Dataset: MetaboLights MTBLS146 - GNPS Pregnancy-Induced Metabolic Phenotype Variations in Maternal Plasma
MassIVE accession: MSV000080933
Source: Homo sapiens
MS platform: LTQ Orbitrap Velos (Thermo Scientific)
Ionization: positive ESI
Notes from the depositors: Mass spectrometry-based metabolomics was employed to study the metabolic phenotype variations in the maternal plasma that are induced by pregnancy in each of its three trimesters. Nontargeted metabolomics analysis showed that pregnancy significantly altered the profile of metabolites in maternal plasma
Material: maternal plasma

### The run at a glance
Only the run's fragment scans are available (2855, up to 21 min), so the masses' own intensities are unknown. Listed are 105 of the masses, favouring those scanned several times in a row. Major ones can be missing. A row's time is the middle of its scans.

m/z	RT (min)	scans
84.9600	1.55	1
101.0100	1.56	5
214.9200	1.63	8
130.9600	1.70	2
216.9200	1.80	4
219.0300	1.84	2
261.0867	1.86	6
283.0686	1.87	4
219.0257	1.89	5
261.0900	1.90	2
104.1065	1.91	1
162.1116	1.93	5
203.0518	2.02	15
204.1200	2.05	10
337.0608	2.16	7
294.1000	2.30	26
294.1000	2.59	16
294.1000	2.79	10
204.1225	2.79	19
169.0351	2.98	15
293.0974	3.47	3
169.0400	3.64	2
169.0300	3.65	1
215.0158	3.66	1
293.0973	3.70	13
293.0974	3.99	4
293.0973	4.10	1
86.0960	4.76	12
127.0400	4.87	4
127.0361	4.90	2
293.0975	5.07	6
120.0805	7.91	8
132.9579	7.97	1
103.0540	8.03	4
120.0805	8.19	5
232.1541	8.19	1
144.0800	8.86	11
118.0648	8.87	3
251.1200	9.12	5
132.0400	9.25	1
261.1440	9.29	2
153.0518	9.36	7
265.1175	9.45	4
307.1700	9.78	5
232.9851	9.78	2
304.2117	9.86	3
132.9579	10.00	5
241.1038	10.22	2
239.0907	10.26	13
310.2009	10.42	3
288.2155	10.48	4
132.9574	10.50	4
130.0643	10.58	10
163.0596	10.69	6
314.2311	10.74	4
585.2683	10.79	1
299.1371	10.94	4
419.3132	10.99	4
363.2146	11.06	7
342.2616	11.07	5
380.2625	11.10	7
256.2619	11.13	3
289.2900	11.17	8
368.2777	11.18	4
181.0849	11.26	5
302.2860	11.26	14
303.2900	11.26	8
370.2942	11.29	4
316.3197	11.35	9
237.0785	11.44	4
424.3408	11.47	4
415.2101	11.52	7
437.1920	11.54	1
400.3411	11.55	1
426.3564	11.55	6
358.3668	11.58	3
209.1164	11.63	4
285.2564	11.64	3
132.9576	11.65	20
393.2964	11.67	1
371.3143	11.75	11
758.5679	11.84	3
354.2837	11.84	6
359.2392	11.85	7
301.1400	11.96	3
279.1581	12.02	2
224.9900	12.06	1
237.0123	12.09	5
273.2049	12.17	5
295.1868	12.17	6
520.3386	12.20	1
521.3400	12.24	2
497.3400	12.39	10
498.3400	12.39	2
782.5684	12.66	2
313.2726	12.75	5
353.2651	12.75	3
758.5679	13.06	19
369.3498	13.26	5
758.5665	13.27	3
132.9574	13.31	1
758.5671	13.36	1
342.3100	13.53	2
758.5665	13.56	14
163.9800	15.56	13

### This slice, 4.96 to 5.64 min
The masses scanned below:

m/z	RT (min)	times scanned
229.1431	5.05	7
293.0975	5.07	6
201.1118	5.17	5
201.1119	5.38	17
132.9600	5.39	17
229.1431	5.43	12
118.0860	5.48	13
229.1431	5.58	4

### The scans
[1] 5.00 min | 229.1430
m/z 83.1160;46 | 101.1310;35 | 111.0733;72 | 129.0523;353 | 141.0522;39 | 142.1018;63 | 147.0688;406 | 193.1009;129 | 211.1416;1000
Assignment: Tentative composition C12H21O4+. This scan alone may not settle the call. Much of the strong signal is not assigned to this ion.

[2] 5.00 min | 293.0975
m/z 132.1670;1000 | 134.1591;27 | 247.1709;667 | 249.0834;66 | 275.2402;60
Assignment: Tentative composition C10H17N2O8+. Another ion of the same compound would help confirm this. Much of the strong signal is not assigned to this ion.

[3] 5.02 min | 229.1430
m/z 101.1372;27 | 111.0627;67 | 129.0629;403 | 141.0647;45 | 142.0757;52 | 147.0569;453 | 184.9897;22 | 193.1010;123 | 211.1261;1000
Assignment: Tentative composition C12H21O4+. This scan alone may not settle the call. Much of the strong signal is not assigned to this ion.

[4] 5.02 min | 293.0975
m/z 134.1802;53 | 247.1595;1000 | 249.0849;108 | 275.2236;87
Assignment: Tentative composition C10H17N2O8+. Another ion of the same compound would help confirm this. Much of the strong signal is not assigned to this ion.

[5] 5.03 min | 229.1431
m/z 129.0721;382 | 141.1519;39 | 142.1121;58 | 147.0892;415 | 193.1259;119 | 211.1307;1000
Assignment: Tentative composition C12H21O4+. This scan alone may not settle the call.

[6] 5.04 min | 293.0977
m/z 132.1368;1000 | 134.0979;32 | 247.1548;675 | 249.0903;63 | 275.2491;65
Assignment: Tentative composition C10H17N2O8+. Another ion of the same compound would help confirm this. Much of the strong signal is not assigned to this ion.

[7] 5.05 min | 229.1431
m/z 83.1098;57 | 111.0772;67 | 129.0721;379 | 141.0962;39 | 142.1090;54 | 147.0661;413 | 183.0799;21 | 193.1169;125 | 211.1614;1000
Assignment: The ion is C12H21O4+. This scan alone may not settle the call. Much of the strong signal is not assigned to this ion.

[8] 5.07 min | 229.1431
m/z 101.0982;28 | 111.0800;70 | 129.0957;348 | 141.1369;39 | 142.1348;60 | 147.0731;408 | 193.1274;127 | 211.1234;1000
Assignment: Tentative composition C12H21O4+. This scan alone may not settle the call. Much of the strong signal is not assigned to this ion.

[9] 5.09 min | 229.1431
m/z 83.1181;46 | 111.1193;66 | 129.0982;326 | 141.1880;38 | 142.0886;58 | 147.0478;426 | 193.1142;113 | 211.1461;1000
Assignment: Tentative composition C12H21O4+. This scan alone may not settle the call. Much of the strong signal is not assigned to this ion.

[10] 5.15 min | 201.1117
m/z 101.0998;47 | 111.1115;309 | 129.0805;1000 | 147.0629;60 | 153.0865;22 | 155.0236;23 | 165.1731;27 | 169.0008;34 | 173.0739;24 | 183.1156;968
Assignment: Tentative composition C10H17O4+. This scan alone may not settle the call. Much of the strong signal is not assigned to this ion.

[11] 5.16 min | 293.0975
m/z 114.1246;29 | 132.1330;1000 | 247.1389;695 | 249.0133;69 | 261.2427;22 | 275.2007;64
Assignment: Tentative composition C10H17N2O8+. Another ion of the same compound would help confirm this. Much of the strong signal is not assigned to this ion.

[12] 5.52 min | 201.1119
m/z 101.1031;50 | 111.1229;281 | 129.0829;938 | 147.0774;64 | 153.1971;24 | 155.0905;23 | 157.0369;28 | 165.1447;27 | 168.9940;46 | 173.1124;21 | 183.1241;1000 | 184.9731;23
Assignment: Tentative composition C10H17O4+. This scan alone may not settle the call. Much of the strong signal is not assigned to this ion.

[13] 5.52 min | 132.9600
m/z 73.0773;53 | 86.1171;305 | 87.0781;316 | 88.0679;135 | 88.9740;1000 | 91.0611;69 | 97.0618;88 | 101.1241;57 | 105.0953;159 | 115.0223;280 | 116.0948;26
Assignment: Likely inorganic or metal-containing ion. This scan alone may not settle the call.

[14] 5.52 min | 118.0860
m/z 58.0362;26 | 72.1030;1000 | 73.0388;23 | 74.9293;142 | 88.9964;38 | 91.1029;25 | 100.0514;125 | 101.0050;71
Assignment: Tentative composition C5H12NO2+. Much of the strong signal is not assigned to this ion.

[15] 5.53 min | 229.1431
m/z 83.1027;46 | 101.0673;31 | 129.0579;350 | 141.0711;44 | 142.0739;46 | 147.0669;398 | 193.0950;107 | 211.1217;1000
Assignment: The ion is C12H21O4+. This scan alone may not settle the call. Much of the strong signal is not assigned to this ion.

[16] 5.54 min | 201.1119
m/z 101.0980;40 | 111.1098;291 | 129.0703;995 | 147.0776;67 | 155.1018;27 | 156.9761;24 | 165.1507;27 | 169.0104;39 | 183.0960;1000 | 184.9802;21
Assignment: Tentative composition C10H17O4+. This scan alone may not settle the call. Much of the strong signal is not assigned to this ion.

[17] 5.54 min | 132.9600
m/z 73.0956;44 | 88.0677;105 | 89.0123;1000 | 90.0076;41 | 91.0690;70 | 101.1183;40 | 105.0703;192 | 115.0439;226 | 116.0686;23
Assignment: Likely inorganic or metal-containing ion. This scan alone may not settle the call.

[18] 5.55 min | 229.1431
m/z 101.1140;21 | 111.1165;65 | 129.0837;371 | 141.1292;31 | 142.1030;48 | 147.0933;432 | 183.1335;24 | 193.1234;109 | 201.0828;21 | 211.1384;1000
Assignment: Tentative composition C12H21O4+. Much of the strong signal is not assigned to this ion.

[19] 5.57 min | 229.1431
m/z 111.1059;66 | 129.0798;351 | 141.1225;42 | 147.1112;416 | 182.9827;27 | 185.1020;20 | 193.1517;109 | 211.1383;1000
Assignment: Tentative composition C12H21O4+. This scan alone may not settle the call. Much of the strong signal is not assigned to this ion.

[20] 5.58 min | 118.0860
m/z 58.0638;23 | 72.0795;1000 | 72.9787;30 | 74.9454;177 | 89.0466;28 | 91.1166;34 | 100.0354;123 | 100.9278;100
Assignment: Tentative composition C5H12NO2+.
Annotated peaks: 72.0795 = C4H10N+

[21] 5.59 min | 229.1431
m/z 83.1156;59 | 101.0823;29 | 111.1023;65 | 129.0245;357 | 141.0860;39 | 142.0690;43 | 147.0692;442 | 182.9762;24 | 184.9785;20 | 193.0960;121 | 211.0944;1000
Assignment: The ion is C12H21O4+. This scan alone may not settle the call. Much of the strong signal is not assigned to this ion.

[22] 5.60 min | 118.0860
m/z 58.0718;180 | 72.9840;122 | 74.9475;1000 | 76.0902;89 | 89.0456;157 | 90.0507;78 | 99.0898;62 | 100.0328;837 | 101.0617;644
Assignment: Tentative composition C5H12NO2+. Much of the strong signal is not assigned to this ion.

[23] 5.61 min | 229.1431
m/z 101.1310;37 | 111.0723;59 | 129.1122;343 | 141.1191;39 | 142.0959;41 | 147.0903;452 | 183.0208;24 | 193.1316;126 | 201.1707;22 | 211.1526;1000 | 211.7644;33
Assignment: Tentative composition C12H21O4+. This scan alone may not settle the call. Much of the strong signal is not assigned to this ion.

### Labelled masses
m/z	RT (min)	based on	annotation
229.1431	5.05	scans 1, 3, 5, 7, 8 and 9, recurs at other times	tentatively C12H21O4+ (the spectrum may be mixed) (perhaps background, or a peak's tail)
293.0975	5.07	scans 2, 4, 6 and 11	tentatively C10H17N2O8+ (the spectrum may be mixed)
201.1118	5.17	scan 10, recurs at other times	tentatively C10H17O4+ (the spectrum may be mixed) (perhaps background, or a peak's tail)
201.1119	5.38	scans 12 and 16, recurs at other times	tentatively C10H17O4+ (the spectrum may be mixed) (perhaps background, or a peak's tail)
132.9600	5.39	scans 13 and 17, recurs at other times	probably an inorganic or metal-containing ion (perhaps background, or a peak's tail)
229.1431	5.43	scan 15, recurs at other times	probably C12H21O4+ (the spectrum may be mixed) (perhaps background, or a peak's tail)
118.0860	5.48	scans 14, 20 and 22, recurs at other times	tentatively C5H12NO2+ (the spectrum may be mixed) (perhaps background, or a peak's tail)
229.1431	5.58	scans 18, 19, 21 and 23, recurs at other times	tentatively C12H21O4+ (the spectrum may be mixed) (perhaps background, or a peak's tail)